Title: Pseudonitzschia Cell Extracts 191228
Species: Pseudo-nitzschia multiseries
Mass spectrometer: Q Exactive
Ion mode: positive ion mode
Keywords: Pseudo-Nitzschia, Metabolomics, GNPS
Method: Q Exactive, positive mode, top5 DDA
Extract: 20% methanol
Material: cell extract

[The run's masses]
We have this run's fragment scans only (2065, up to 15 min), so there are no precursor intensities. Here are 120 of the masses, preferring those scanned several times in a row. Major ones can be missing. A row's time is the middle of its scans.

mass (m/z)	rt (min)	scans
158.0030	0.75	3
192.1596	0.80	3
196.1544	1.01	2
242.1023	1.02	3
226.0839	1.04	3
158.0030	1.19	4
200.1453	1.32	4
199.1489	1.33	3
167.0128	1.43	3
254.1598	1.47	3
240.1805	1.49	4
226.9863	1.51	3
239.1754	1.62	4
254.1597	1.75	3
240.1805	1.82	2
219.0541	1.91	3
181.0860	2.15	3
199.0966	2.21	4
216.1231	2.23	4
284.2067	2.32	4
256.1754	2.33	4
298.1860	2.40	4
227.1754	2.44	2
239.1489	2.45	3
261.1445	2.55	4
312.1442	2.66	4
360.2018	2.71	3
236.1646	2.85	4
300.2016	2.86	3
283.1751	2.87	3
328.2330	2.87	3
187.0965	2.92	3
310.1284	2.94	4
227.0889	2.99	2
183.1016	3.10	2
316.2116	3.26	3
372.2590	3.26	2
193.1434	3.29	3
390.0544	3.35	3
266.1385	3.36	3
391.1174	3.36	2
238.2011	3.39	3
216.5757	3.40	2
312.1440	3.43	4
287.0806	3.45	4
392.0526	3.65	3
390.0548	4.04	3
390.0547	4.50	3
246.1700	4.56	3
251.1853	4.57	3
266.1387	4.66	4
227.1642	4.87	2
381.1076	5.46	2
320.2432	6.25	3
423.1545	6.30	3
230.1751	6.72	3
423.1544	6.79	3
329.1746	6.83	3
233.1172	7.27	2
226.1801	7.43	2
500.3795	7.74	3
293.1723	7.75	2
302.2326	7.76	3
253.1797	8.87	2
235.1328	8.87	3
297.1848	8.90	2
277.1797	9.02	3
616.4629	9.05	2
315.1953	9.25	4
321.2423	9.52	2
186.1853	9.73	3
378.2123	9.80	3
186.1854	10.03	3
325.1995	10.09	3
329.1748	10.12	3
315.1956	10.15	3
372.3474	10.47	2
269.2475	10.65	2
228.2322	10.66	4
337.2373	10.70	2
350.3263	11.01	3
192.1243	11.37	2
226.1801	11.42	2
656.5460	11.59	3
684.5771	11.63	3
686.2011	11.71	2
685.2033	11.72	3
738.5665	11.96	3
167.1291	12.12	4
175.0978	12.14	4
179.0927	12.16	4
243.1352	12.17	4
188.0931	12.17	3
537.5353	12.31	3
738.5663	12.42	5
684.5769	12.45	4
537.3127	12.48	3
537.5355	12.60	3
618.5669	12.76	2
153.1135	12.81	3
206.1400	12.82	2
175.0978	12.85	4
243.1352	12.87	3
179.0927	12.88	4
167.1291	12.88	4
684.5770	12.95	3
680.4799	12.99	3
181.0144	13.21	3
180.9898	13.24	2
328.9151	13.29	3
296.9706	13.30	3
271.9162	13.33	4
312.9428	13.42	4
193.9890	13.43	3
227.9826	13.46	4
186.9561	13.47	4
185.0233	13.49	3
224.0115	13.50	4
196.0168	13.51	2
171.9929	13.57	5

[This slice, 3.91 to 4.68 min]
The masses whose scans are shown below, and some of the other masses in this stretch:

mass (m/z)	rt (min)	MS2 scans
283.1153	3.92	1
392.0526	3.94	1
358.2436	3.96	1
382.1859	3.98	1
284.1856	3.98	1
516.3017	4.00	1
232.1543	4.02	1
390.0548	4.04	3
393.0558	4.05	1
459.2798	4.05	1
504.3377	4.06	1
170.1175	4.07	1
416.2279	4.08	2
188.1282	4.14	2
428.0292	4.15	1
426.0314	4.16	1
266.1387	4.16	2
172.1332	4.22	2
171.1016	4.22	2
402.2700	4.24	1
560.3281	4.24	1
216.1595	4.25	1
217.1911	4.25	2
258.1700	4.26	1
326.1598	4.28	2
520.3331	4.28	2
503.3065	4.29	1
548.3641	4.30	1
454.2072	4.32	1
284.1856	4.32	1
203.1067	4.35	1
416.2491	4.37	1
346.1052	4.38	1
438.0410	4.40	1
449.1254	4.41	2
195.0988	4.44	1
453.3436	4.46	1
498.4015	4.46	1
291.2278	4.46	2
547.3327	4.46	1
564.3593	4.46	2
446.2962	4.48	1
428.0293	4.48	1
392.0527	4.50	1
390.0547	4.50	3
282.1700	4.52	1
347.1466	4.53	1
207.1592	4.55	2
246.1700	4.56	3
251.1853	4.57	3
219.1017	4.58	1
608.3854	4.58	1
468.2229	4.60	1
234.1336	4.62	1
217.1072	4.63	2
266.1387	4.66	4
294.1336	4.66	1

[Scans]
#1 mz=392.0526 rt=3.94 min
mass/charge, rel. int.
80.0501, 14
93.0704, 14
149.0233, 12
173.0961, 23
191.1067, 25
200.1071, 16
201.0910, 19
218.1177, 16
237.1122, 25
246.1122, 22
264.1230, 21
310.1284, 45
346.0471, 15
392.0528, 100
Mass differences fit CH2O2 to 346.0471. By mass alone: 173.0961 C12H13O+, 93.0704 C7H9+, 80.0501 C5H6N+.

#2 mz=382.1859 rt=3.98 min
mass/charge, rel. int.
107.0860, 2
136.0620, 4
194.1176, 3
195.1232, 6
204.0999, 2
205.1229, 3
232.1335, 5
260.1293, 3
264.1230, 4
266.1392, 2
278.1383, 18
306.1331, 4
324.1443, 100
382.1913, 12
Tentative composition C19H28NO7+. Estimated probability 0.65.
Peak assignments: 382.1913 C19H28NO7+ (precursor); 324.1443 C16H22NO6+ (loss of C3H6O); 264.1230 C14H18NO4+ (loss of C5H10O3); 232.1335 C14H18NO2+ (loss of C5H10O5); 195.1232 C8H19O5+ (loss of C11H9NO2)

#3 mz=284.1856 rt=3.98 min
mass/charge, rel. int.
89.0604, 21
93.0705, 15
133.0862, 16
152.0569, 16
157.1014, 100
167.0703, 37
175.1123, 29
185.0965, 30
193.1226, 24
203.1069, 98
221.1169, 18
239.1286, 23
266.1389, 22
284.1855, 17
Ion C15H26NO4+, likely [M+NH4]+ of C15H22O4; structure open. Estimated probability 0.94.
Peak assignments: 284.1855 C15H26NO4+ (precursor); 239.1286 C13H19O4+ (loss of C2H7N); 221.1169 C13H17O3+; 203.1069 C13H15O2+; 193.1226 C12H17O2+ (loss of C3H9NO2); 185.0965 C13H13O+; 175.1123 C12H15O+; 167.0703 C9H11O3+ (loss of C6H15NO); 157.1014 C12H13+; 93.0705 C7H9+ (loss of C8H17NO4)

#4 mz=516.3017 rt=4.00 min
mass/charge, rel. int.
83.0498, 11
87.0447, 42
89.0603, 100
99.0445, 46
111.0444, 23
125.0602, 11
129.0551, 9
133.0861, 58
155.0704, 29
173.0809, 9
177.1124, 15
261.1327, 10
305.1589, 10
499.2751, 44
Tentative composition C22H46NO12+. Estimated probability 0.69.
Peak assignments: 499.2751 C22H43O12+ (loss of NH3); 177.1124 C8H17O4+; 173.0809 C8H13O4+; 155.0704 C8H11O3+; 133.0861 C6H13O3+; 129.0551 C6H9O3+; 125.0602 C7H9O2+; 111.0444 C6H7O2+; 99.0445 C5H7O2+; 89.0603 C4H9O2+; 87.0447 C4H7O2+; 83.0498 C5H7O+
Ranked candidates for C22H42O12 [M+NH4]+: OCCOCCOCCOCCOC1COC2C(OCCOCCOCCOCCO)COC12, p=28%; O=C(CCCCC(=O)OCCOCCOCCOCCO)OCCOCCOCCOCCO, p=6%; OCCOCCOCCOCCOCCOC1COC2C(OCCOCCOCCO)COC12 (in silico), p=3%; none of these, p=63%

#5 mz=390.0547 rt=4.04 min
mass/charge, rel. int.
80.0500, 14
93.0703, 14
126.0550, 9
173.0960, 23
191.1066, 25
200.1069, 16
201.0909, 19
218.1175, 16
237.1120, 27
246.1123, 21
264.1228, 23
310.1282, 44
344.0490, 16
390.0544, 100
Mass differences fit CH2O2 to 344.0490. By mass alone: 126.0550 C6H8NO2+, 93.0703 C7H9+, 80.0500 C5H6N+.

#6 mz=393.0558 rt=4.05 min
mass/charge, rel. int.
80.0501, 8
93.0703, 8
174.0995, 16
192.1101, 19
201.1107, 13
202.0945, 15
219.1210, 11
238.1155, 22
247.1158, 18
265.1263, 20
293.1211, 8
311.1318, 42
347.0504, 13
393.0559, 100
Mass differences fit CH2O2 to 347.0504. By mass alone: 93.0703 C7H9+, 80.0501 C5H6N+.

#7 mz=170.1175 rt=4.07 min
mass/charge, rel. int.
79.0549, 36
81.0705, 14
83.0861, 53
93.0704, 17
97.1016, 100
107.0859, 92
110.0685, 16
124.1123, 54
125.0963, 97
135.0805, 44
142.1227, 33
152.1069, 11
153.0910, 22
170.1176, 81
Ion formula C9H16NO2+; adduct and structure open. Estimated probability 1.00.
Peak assignments: 170.1176 C9H16NO2+ (precursor); 153.0910 C9H13O2+ (loss of NH3); 152.1069 C9H14NO+ (loss of H2O); 142.1227 C8H16NO+ (loss of CO); 135.0805 C9H11O+ (loss of H2O + NH3); 125.0963 C8H13O+ (loss of CH3NO); 124.1123 C8H14N+ (loss of CH2O2); 107.0859 C8H11+ (loss of CH5NO2); 97.1016 C7H13+ (loss of C2H3NO2); 93.0704 C7H9+ (loss of C2H7NO2); 83.0861 C6H11+ (loss of C3H5NO2); 81.0705 C6H9+ (loss of C3H7NO2); 79.0549 C6H7+ (loss of C3H9NO2)

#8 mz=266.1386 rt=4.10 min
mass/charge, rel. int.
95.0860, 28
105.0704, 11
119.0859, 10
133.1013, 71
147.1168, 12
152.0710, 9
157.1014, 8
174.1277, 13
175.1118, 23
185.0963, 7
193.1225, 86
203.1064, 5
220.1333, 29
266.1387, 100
Ion formula C14H20NO4+; adduct and structure open. Estimated probability 0.99.
Peak assignments: 266.1387 C14H20NO4+ (precursor); 220.1333 C13H18NO2+ (loss of CH2O2); 203.1064 C13H15O2+ (loss of CH5NO2); 193.1225 C12H17O2+ (loss of C2H3NO2); 185.0963 C13H13O+; 175.1118 C12H15O+ (loss of C2H5NO3); 174.1277 C12H16N+ (loss of C2H4O4); 157.1014 C12H13+ (loss of C2H7NO4); 152.0710 C8H10NO2+ (loss of C6H10O2); 147.1168 C11H15+ (loss of C3H5NO4); 133.1013 C10H13+ (loss of C4H7NO4); 119.0859 C9H11+ (loss of C5H9NO4); 105.0704 C8H9+ (loss of C6H11NO4); 95.0860 C7H11+ (loss of C7H9NO4)

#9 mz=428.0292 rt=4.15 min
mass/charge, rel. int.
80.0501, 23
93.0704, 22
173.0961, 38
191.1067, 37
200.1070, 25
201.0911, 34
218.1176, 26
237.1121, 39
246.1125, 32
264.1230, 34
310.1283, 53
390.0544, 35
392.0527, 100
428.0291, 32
Mass differences fit HCl to 392.0527. By mass alone: 173.0961 C12H13O+, 93.0704 C7H9+, 80.0501 C5H6N+.

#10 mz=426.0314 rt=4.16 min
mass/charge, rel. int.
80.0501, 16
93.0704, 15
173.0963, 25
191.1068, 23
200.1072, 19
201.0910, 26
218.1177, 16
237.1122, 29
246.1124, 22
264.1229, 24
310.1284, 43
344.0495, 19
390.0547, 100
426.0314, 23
Mass differences fit HCl to 390.0547. By mass alone: 93.0704 C7H9+, 80.0501 C5H6N+.

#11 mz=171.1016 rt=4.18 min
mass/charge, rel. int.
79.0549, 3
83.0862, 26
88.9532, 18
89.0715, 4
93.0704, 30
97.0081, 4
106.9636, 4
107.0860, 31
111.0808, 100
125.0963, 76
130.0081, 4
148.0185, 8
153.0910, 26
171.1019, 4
Level 3: related to the [M+H]+ ion of 3-phenyllactic acid, O=C(O)C(O)Cc1ccccc1, with +H4 (+4.0313 Da). So [M+H]+ of C9H14O3. Most simply four more hydrogens, position undetermined. The formula is firmer than the structure.
Peak assignments: 171.1019 C9H15O3+ (precursor); 153.0910 C9H13O2+ (loss of H2O); 125.0963 C8H13O+ (loss of CH2O2); 111.0808 C7H11O+ (loss of C2H4O2); 107.0860 C8H11+ (loss of CH2O2 + H2O); 93.0704 C7H9+ (loss of C2H6O3); 83.0862 C6H11+ (loss of C3H4O3); 79.0549 C6H7+ (loss of C3H8O3)

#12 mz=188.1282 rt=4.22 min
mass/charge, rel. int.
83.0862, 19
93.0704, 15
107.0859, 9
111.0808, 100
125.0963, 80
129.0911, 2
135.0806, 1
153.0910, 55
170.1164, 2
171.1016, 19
Ion formula C9H18NO3+; adduct and structure open. Estimated probability 1.00.
Peak assignments: 171.1016 C9H15O3+ (loss of NH3); 153.0910 C9H13O2+ (loss of H2O + NH3); 125.0963 C8H13O+ (loss of CH5NO2); 111.0808 C7H11O+ (loss of C2H7NO2); 107.0859 C8H11+; 93.0704 C7H9+; 83.0862 C6H11+ (loss of C3H7NO3)

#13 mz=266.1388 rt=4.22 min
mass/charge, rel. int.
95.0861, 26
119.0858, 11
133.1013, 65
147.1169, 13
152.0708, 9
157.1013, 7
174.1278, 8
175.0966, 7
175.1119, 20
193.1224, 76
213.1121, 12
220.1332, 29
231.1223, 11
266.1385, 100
Ion formula C14H20NO4+; adduct and structure open. Estimated probability 0.99.
Peak assignments: 266.1385 C14H20NO4+ (precursor); 220.1332 C13H18NO2+ (loss of CH2O2); 213.1121 C11H17O4+ (loss of C3H3N); 193.1224 C12H17O2+ (loss of C2H3NO2); 175.1119 C12H15O+ (loss of C2H5NO3); 175.0966 C8H15O4+ (loss of C6H5N); 174.1278 C12H16N+ (loss of C2H4O4); 157.1013 C12H13+ (loss of C2H7NO4); 152.0708 C8H10NO2+ (loss of C6H10O2); 147.1169 C11H15+ (loss of C3H5NO4); 133.1013 C10H13+ (loss of C4H7NO4); 119.0858 C9H11+ (loss of C5H9NO4); 95.0861 C7H11+ (loss of C7H9NO4)

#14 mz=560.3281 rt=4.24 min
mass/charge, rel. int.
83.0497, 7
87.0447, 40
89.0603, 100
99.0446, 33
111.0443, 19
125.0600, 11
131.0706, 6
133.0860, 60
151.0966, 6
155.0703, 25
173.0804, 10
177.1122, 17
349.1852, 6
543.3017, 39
Ion C24H50NO13+, likely [M+NH4]+ of C24H46O13; structure open. Estimated probability 0.97.
Peak assignments: 543.3017 C24H47O13+ (loss of NH3); 177.1122 C8H17O4+; 173.0804 C8H13O4+; 155.0703 C8H11O3+; 151.0966 C6H15O4+; 133.0860 C6H13O3+; 131.0706 C6H11O3+; 125.0600 C7H9O2+; 111.0443 C6H7O2+; 99.0446 C5H7O2+; 89.0603 C4H9O2+; 87.0447 C4H7O2+; 83.0497 C5H7O+

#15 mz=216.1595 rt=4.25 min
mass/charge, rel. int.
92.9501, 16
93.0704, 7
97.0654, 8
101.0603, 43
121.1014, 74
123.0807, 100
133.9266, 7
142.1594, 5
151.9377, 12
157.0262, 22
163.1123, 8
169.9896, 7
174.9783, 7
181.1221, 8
Ion C11H22NO3+, likely [M+NH4]+ of C11H18O3; structure open. Estimated probability 0.94.
Peak assignments: 181.1221 C11H17O2+ (loss of H2O + NH3); 163.1123 C11H15O+ (loss of 2 H2O + NH3); 123.0807 C8H11O+; 121.1014 C9H13+; 101.0603 C5H9O2+ (loss of C6H13NO); 97.0654 C6H9O+ (loss of C5H13NO2); 93.0704 C7H9+
Ranked candidates for C11H18O3 [M+NH4]+: undecane-2,5,10-trione, CC(=O)CCCCC(=O)CCC(C)=O, p=5%; undecane-2,6,10-trione, CC(=O)CCCC(=O)CCCC(C)=O, p=5%; 5-acetylnonane-2,8-dione, CC(=O)CCC(CCC(C)=O)C(C)=O, p=4%; none of these, p=86%

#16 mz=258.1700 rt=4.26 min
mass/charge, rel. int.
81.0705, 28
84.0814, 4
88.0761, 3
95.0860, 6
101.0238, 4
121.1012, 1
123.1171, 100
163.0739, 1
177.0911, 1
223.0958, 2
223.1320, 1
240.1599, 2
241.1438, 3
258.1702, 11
Ion formula C13H24NO4+; adduct and structure open. Estimated probability 1.00.
Peak assignments: 258.1702 C13H24NO4+ (precursor); 123.1171 C9H15+ (loss of C4H9NO4); 95.0860 C7H11+ (loss of C6H13NO4); 84.0814 C5H10N+ (loss of C8H14O4); 81.0705 C6H9+ (loss of C7H15NO4)

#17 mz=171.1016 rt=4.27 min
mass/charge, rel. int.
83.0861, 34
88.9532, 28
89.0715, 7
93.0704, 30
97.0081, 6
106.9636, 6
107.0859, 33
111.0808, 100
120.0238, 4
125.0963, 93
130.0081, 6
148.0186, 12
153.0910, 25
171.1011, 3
Level 3: related to the [M+H]+ ion of 3-phenyllactic acid, O=C(O)C(O)Cc1ccccc1, with +H4 (+4.0313 Da). That gives C9H14O3 ([M+H]+). The formula is firmer than the structure.
Peak assignments: 171.1011 C9H15O3+ (precursor); 153.0910 C9H13O2+ (loss of H2O); 125.0963 C8H13O+ (loss of CH2O2); 111.0808 C7H11O+ (loss of C2H4O2); 107.0859 C8H11+ (loss of CH2O2 + H2O); 93.0704 C7H9+ (loss of C2H6O3); 83.0861 C6H11+ (loss of C3H4O3)

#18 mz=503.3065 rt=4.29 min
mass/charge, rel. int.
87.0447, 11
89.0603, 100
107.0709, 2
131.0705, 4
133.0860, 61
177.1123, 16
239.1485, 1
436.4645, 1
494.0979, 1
Level 2: undecaethylene glycol | C22H46O12 | [M+H]+ | OCCOCCOCCOCCOCCOCCOCCOCCOCCOCCOCCO. Compound class: Organic oxygen compounds > Organooxygen compounds.
Peak assignments: 177.1123 C8H17O4+; 133.0860 C6H13O3+; 131.0705 C6H11O3+; 107.0709 C4H11O3+; 89.0603 C4H9O2+; 87.0447 C4H7O2+

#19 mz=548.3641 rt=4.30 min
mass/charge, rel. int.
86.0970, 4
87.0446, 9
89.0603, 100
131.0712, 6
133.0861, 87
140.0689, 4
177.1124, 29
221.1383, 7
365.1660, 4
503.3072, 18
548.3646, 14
Ion C24H54NO12+, likely [M+NH4]+ of C24H50O12; structure open. Estimated probability 0.94.
Peak assignments: 548.3646 C24H54NO12+ (precursor); 503.3072 C22H47O12+ (loss of C2H7N); 221.1383 C10H21O5+; 177.1124 C8H17O4+; 133.0861 C6H13O3+; 131.0712 C6H11O3+; 89.0603 C4H9O2+; 87.0446 C4H7O2+
Ranked candidates for C24H50O12 [M+NH4]+: CCOCCOCCOCCOCCOCCOCCOCCOCCOCCOCCOCCO (in silico), p=13%; none of these, p=87%

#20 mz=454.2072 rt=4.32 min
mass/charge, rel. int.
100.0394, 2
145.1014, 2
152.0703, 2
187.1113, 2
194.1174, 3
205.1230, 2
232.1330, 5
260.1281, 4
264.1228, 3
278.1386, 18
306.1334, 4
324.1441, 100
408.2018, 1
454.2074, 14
Tentative composition C22H32NO9+. Estimated probability 0.87.
Peak assignments: 454.2074 C22H32NO9+ (precursor); 324.1441 C16H22NO6+ (loss of C6H10O3); 278.1386 C15H20NO4+ (loss of C7H12O5); 232.1330 C14H18NO2+

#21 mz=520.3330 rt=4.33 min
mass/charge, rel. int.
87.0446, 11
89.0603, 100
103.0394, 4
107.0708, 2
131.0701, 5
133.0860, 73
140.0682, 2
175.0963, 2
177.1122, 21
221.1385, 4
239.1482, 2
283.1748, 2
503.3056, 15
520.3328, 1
Appears at about the same time as scan 18, and together they fit one molecule, C22H46O12, as [M+H]+ there and [M+NH4]+ here. Putatively undecaethylene glycol (C22H46O12, [M+NH4]+): OCCOCCOCCOCCOCCOCCOCCOCCOCCOCCOCCO.
Peak assignments: 520.3328 C22H50NO12+ (precursor); 221.1385 C10H21O5+; 177.1122 C8H17O4+; 175.0963 C8H15O4+; 133.0860 C6H13O3+; 131.0701 C6H11O3+; 89.0603 C4H9O2+; 87.0446 C4H7O2+

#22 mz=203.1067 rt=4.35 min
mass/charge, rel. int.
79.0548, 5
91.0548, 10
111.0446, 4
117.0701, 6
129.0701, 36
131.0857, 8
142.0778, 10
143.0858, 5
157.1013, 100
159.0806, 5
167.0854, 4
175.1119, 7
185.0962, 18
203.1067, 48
Ion formula C13H15O2+; adduct and structure open. Estimated probability 1.00.
Peak assignments: 203.1067 C13H15O2+ (precursor); 185.0962 C13H13O+ (loss of H2O); 175.1119 C12H15O+ (loss of CO); 167.0854 C13H11+ (loss of 2 H2O); 159.0806 C11H11O+ (loss of C2H4O); 157.1013 C12H13+ (loss of CH2O2); 143.0858 C11H11+ (loss of C2H4O2); 142.0778 C11H10+•; 131.0857 C10H11+ (loss of C3H4O2); 129.0701 C10H9+ (loss of C3H6O2); 117.0701 C9H9+ (loss of C4H6O2); 91.0548 C7H7+ (loss of C6H8O2); 79.0548 C6H7+ (loss of C7H8O2)

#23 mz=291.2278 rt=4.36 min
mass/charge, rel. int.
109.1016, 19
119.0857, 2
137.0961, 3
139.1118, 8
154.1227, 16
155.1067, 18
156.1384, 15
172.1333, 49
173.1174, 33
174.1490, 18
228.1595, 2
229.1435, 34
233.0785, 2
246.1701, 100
Ion C14H31N2O4+, likely [M+NH4]+ of C14H27NO4; structure open. Estimated probability 0.77.
Peak assignments: 246.1701 C12H24NO4+ (loss of C2H7N); 174.1490 C9H20NO2+ (loss of C5H11NO2); 173.1174 C9H17O3+ (loss of C5H14N2O); 172.1333 C9H18NO2+ (loss of C5H13NO2); 156.1384 C9H18NO+ (loss of C5H13NO3); 155.1067 C9H15O2+; 154.1227 C9H16NO+; 139.1118 C9H15O+; 109.1016 C8H13+

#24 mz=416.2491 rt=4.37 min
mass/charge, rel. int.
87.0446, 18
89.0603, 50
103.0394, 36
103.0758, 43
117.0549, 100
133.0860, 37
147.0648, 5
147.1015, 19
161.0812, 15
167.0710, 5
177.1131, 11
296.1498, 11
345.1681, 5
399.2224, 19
Ion C17H38NO10+, likely [M+NH4]+ of C17H34O10; structure open. Estimated probability 0.92.
Peak assignments: 399.2224 C17H35O10+ (loss of NH3); 177.1131 C8H17O4+; 167.0710 C9H11O3+; 161.0812 C7H13O4+; 147.1015 C7H15O3+; 147.0648 C6H11O4+; 133.0860 C6H13O3+; 117.0549 C5H9O3+; 103.0758 C5H11O2+; 103.0394 C4H7O3+; 89.0603 C4H9O2+; 87.0446 C4H7O2+
Ranked candidates for C17H34O10 [M+NH4]+: COC(=O)COCCOCCOCCOCCOCCOCCOCCO, p=21%; O=COCCOCCOCCOCCOCCOCCOCCOCCO (in silico), p=10%; O=C(O)CCOCCOCCOCCOCCOCCOCCOCCO, p=5%; none of these, p=64%

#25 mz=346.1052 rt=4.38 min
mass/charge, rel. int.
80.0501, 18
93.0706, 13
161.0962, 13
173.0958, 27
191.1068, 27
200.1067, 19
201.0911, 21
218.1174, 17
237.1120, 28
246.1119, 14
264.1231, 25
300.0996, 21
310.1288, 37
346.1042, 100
Tentative composition C15H21ClNO6+. Estimated probability 0.79.
Peak assignments: 346.1042 C15H21ClNO6+ (precursor); 310.1288 C15H20NO6+ (loss of HCl); 300.0996 C14H19ClNO4+ (loss of CH2O2); 264.1231 C14H18NO4+ (loss of CH3ClO2); 237.1120 C13H17O4+ (loss of C2H4ClNO2); 218.1174 C13H16NO2+ (loss of C2H5ClO4); 201.0911 C13H13O2+; 200.1067 C13H14NO+; 191.1068 C12H15O2+ (loss of C3H6ClNO4); 173.0958 C12H13O+ (loss of C3H8ClNO5); 161.0962 C11H13O+ (loss of C4H8ClNO5); 93.0706 C7H9+; 80.0501 C5H6N+

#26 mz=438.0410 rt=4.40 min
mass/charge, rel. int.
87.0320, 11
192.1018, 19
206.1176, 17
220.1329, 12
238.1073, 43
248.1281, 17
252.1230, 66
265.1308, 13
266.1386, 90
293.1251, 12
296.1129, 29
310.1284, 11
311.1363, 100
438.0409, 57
Not annotated.

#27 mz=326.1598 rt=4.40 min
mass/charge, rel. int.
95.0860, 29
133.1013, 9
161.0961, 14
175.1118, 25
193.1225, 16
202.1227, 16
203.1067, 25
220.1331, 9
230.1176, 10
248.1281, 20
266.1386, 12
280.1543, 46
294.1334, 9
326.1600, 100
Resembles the [M+H]+ spectrum of 3-Pyrrolidineacetic acid, 2-carboxy-4-[(1Z,3E,5R)-5-carboxy-1-methyl-1,3-hexadien-1-yl]-, (2S,3S,4S)- (CC(=CC=CC(C)C(=O)O)C1CNC(C(=O)O)C1CC(=O)O, m/z 312.1442); the precursor differs by +CH2. Ion C16H24NO6+, neutral C16H23NO6. Reads as one more CH2 (methylated form or homolog). The formula is firmer than the structure.
Peak assignments: 326.1600 C16H24NO6+ (precursor); 280.1543 C15H22NO4+ (loss of CH2O2); 266.1386 C14H20NO4+ (loss of C2H4O2); 248.1281 C14H18NO3+ (loss of C2H6O3); 230.1176 C14H16NO2+; 220.1331 C13H18NO2+ (loss of C3H6O4); 203.1067 C13H15O2+ (loss of C3H9NO4); 202.1227 C13H16NO+ (loss of C3H8O5); 193.1225 C12H17O2+ (loss of C4H7NO4); 175.1118 C12H15O+ (loss of C4H9NO5); 161.0961 C11H13O+ (loss of C5H11NO5); 133.1013 C10H13+ (loss of C6H11NO6); 95.0860 C7H11+

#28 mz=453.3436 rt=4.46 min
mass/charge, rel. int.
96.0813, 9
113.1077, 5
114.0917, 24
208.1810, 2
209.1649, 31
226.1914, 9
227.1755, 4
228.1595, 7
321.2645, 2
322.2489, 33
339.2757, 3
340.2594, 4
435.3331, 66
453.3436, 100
Ion formula C24H45N4O4+; adduct and structure open. Estimated probability 0.99. Class: Lactams.
Peak assignments: 453.3436 C24H45N4O4+ (precursor); 435.3331 C24H43N4O3+ (loss of H2O); 339.2757 C18H35N4O2+ (loss of C6H10O2); 322.2489 C18H32N3O2+ (loss of C6H13NO2); 228.1595 C12H22NO3+; 227.1755 C12H23N2O2+; 226.1914 C12H24N3O+; 209.1649 C12H21N2O+; 114.0917 C6H12NO+; 113.1077 C6H13N2+; 96.0813 C6H10N+

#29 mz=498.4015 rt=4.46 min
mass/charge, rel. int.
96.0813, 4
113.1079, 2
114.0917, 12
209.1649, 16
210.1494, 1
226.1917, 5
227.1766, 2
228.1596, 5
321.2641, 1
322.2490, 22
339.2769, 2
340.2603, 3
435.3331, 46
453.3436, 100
By mass alone: 114.0917 C6H12NO+.

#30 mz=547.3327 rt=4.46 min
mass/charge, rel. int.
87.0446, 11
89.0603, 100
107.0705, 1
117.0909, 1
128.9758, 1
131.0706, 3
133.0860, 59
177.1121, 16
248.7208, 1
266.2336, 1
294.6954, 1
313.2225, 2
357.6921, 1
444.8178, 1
[M+H]+ of C24H50O13, probably dodecaethylene glycol, OCCOCCOCCOCCOCCOCCOCCOCCOCCOCCOCCOCCO. Estimated probability 0.84. Class: Organooxygen compounds.
Peak assignments: 177.1121 C8H17O4+; 133.0860 C6H13O3+; 89.0603 C4H9O2+; 87.0446 C4H7O2+
Ranked candidates for C24H50O13 [M+H]+: dodecaethylene glycol, OCCOCCOCCOCCOCCOCCOCCOCCOCCOCCOCCOCCO, p=84%; none of these, p=16%

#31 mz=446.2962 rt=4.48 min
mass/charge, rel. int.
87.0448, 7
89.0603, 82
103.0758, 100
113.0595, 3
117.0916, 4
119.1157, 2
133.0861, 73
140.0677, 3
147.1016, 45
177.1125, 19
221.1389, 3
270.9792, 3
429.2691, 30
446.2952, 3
Ion C19H44NO10+, likely [M+NH4]+ of C19H40O10; structure open. Estimated probability 0.98. Class: Organooxygen compounds.
Peak assignments: 446.2952 C19H44NO10+ (precursor); 177.1125 C8H17O4+; 147.1016 C7H15O3+; 133.0861 C6H13O3+; 117.0916 C6H13O2+; 103.0758 C5H11O2+; 89.0603 C4H9O2+; 87.0448 C4H7O2+
Ranked candidates for C19H40O10 [M+NH4]+: nonaethylene glycol monomethyl ether, COCCOCCOCCOCCOCCOCCOCCOCCOCCO, p=50%; none of these, p=50%

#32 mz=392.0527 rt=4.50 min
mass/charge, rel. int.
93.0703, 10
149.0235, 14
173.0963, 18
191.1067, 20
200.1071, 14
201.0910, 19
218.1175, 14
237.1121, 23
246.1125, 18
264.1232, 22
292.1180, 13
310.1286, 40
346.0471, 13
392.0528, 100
Mass differences fit CH2O2 to 346.0471. By mass alone: 173.0963 C12H13O+, 149.0235 C8H5O3+, 93.0703 C7H9+.

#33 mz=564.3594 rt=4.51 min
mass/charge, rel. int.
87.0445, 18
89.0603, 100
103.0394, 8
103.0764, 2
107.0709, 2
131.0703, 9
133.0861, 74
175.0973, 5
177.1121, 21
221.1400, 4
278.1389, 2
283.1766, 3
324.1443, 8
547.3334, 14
Elutes with scan 30, and together they fit one molecule, C24H50O13, as [M+H]+ there and [M+NH4]+ here. Level 3: C24H50O13 | [M+NH4]+ | dodecaethylene glycol or isomer | OCCOCCOCCOCCOCCOCCOCCOCCOCCOCCOCCOCCO.
Peak assignments: 547.3334 C24H51O13+ (loss of NH3); 177.1121 C8H17O4+; 175.0973 C8H15O4+; 133.0861 C6H13O3+; 131.0703 C6H11O3+; 89.0603 C4H9O2+; 87.0445 C4H7O2+

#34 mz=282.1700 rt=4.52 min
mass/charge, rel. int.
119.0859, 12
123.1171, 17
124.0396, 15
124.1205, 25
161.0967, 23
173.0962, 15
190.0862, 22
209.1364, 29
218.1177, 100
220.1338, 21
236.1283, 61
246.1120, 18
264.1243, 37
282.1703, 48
Ion formula C15H24NO4+; adduct and structure open. Estimated probability 0.96.
Peak assignments: 282.1703 C15H24NO4+ (precursor); 236.1283 C13H18NO3+ (loss of C2H6O); 220.1338 C13H18NO2+ (loss of C2H6O2); 218.1177 C13H16NO2+; 173.0962 C12H13O+; 161.0967 C11H13O+ (loss of C4H11NO3); 124.0396 C6H6NO2+ (loss of C9H18O2); 123.1171 C9H15+ (loss of C6H9NO4); 119.0859 C9H11+ (loss of C6H13NO4)

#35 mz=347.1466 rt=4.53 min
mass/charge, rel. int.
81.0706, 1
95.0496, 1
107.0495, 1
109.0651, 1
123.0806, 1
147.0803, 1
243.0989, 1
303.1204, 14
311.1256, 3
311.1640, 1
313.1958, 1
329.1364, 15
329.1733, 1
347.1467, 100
Ion C17H24NaO6+, likely [M+Na]+ of C17H24O6; structure open. Estimated probability 0.90.
Peak assignments: 347.1467 C17H24NaO6+ (precursor); 329.1364 C17H22NaO5+ (loss of H2O); 303.1204 C15H20NaO5+ (loss of C2H4O); 243.0989 C13H16NaO3+ (loss of C4H8O3); 147.0803 C10H11O+; 123.0806 C8H11O+; 109.0651 C7H9O+; 107.0495 C7H7O+; 95.0496 C6H7O+; 81.0706 C6H9+
Ranked candidates for C17H24O6 [M+Na]+: Hydroxy neovasinin, CC(=CC(C)C(C)O)C1OCc2c(oc(=O)c(C)c2O)C1(C)O, p=16%; C=C1CC(O)C2C(OC(=O)C2(O)CC(C)O)C2C(=C)C(O)CC12, p=3%; none of these, p=81%

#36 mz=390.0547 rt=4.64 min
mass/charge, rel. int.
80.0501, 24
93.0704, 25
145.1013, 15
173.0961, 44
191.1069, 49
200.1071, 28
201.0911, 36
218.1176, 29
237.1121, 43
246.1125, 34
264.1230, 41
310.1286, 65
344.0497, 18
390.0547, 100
Mass differences fit CH2O2 to 344.0497. By mass alone: 173.0961 C12H13O+, 145.1013 C11H13+, 93.0704 C7H9+, 80.0501 C5H6N+.

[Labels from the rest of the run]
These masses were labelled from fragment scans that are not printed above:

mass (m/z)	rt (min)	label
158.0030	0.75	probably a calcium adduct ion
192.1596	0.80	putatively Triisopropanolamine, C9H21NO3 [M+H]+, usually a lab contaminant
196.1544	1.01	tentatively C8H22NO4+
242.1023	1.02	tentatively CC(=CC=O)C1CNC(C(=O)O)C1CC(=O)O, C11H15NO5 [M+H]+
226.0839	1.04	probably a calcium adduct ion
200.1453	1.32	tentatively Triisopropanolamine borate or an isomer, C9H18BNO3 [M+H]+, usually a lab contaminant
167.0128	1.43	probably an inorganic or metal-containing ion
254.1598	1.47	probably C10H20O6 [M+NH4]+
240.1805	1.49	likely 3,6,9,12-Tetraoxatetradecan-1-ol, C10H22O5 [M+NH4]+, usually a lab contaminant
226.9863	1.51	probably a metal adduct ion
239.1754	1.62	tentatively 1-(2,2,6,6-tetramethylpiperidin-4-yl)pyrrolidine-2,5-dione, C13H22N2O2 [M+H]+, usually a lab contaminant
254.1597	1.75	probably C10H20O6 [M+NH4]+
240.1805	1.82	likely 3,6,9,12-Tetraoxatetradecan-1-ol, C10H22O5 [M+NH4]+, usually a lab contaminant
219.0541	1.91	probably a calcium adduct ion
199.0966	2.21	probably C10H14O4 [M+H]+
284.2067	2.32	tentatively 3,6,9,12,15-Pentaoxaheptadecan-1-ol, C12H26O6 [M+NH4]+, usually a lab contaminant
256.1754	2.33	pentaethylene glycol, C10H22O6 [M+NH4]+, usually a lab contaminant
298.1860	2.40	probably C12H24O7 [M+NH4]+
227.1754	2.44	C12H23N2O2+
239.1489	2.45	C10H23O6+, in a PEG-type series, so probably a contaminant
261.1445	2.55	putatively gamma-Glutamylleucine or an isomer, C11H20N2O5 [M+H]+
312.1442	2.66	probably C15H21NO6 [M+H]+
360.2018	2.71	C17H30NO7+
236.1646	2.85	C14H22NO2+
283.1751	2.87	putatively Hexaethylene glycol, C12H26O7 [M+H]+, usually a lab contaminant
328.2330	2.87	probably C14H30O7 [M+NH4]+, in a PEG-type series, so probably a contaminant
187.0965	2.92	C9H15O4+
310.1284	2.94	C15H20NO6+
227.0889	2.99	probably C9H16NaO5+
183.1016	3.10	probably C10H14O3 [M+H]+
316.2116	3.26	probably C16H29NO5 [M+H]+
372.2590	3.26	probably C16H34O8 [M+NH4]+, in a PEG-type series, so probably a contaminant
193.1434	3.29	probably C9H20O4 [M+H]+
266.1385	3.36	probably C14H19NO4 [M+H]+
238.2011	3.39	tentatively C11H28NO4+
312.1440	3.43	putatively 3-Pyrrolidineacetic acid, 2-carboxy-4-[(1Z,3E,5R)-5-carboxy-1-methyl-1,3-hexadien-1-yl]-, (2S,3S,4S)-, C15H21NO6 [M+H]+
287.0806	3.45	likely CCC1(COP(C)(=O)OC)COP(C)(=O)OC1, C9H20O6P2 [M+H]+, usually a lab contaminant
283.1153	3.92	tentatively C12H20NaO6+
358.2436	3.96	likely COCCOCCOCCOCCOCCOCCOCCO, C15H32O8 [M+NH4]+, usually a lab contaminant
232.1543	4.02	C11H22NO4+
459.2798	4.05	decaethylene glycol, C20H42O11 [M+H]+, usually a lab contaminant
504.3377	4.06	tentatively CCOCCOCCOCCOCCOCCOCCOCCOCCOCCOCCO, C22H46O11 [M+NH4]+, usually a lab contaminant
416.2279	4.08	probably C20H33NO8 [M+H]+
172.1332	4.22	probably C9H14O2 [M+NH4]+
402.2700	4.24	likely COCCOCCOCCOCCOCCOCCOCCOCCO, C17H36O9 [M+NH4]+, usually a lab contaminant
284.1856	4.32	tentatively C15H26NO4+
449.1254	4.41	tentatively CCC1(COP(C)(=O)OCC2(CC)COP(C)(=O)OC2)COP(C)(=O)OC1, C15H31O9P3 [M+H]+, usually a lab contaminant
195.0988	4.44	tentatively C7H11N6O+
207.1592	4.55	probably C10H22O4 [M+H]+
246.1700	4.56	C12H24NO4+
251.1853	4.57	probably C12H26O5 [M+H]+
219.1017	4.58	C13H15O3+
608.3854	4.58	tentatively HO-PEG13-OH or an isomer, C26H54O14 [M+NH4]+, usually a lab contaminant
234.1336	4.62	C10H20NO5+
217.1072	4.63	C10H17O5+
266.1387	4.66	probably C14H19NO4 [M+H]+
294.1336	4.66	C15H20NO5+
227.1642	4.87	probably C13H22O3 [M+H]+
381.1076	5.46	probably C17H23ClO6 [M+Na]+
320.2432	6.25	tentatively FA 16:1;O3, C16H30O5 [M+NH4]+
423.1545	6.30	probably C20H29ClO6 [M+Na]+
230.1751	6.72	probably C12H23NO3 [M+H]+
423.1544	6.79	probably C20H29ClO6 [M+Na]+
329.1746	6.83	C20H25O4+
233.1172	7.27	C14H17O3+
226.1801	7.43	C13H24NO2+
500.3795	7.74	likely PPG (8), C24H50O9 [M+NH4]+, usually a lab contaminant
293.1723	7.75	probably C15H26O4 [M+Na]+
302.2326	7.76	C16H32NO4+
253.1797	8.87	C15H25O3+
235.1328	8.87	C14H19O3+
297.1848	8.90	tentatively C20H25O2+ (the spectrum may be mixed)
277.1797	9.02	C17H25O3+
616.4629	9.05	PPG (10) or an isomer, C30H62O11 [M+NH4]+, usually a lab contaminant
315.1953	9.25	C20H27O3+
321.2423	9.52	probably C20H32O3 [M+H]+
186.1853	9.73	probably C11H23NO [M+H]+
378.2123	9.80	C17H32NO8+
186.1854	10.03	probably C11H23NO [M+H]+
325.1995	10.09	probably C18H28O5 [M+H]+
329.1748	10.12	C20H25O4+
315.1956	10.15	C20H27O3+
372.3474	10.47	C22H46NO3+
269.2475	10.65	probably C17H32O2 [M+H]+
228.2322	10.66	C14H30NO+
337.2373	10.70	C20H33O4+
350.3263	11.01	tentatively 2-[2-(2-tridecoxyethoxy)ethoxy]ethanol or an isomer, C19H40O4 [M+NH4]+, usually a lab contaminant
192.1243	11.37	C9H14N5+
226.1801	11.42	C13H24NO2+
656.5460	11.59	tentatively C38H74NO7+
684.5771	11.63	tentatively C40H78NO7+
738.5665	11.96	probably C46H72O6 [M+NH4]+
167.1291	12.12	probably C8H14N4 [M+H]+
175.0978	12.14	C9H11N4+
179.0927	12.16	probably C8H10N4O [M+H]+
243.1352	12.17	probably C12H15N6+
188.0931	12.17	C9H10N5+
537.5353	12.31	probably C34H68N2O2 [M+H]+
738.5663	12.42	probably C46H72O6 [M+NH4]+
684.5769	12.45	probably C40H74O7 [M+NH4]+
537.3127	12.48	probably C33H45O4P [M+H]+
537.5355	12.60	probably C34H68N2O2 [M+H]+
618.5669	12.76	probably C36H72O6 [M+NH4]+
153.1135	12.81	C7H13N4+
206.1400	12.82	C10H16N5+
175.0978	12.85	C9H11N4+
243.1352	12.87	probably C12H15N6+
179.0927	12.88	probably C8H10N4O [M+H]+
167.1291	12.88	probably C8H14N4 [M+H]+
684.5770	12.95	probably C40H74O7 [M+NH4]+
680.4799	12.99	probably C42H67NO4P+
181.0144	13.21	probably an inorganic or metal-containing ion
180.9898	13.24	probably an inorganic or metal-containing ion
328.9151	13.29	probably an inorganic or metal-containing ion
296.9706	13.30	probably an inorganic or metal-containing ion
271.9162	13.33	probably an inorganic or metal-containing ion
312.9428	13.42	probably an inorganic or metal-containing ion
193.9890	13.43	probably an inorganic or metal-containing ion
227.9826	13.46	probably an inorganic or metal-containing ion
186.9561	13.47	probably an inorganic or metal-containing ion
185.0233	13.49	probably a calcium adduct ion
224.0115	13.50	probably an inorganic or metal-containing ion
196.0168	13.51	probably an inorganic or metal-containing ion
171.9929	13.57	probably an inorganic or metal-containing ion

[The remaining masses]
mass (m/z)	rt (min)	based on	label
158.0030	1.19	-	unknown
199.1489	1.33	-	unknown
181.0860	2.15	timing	probably [M+H-H2O]+ of the molecule that gives 199.0966 (C10H14O4)
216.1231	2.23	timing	probably [M+NH4]+ of the molecule that gives 199.0966 (C10H14O4)
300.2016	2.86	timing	probably [M+NH4]+ of the molecule that gives 283.1751 (putatively Hexaethylene glycol), usually a lab contaminant
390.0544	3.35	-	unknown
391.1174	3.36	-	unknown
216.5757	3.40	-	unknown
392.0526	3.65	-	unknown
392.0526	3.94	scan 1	unknown
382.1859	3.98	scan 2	tentatively C19H28NO7+
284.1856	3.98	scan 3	probably C15H22O4 [M+NH4]+
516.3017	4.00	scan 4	tentatively C22H46NO12+
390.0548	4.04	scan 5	unknown
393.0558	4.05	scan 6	unknown
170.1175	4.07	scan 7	C9H16NO2+
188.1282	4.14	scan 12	C9H18NO3+
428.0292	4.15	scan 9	unknown
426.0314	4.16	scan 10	unknown
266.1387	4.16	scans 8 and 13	C14H20NO4+
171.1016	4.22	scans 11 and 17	probably C9H14O3 [M+H]+
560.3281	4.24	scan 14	probably C24H46O13 [M+NH4]+
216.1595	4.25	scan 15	probably C11H18O3 [M+NH4]+
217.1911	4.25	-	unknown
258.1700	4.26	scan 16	C13H24NO4+
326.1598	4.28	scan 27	probably C16H23NO6 [M+H]+
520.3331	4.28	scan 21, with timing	probably [M+NH4]+ of the molecule that gives 503.3065 (putatively undecaethylene glycol), usually a lab contaminant
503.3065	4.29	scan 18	putatively undecaethylene glycol, C22H46O12 [M+H]+, usually a lab contaminant
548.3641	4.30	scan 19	probably C24H50O12 [M+NH4]+, in a PEG-type series, so probably a contaminant
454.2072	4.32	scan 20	tentatively C22H32NO9+
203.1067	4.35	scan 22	C13H15O2+
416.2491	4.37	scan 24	probably C17H34O10 [M+NH4]+
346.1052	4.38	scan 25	tentatively C15H21ClNO6+
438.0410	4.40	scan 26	unknown
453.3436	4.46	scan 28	C24H45N4O4+
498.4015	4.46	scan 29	unknown
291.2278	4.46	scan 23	probably C14H27NO4 [M+NH4]+
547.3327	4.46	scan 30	likely dodecaethylene glycol, C24H50O13 [M+H]+, usually a lab contaminant
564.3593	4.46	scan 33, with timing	probably [M+NH4]+ of the molecule that gives 547.3327 (likely dodecaethylene glycol), usually a lab contaminant
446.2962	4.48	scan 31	probably C19H40O10 [M+NH4]+
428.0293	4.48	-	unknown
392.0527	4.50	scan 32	unknown
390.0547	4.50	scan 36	unknown
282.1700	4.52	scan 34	C15H24NO4+
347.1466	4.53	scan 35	probably C17H24O6 [M+Na]+
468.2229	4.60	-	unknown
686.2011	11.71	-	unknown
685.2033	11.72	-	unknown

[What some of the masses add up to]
- At 2.21 min, 3 masses probably come from one molecule, C10H14O4: 199.0966 [M+H]+, 216.1231 [M+NH4]+ and 181.0860 [M+H-H2O]+.
- At 2.87 min, 2 masses probably come from one molecule, putatively Hexaethylene glycol (C12H26O7), usually a lab contaminant: 283.1751 [M+H]+ and 300.2016 [M+NH4]+.
- At 4.29 min, 2 masses probably come from one molecule, putatively undecaethylene glycol (C22H46O12), usually a lab contaminant: 503.3065 [M+H]+ and 520.3331 [M+NH4]+.
- At 4.46 min, 2 masses probably come from one molecule, likely dodecaethylene glycol (C24H50O13), usually a lab contaminant: 547.3327 [M+H]+ and 564.3593 [M+NH4]+.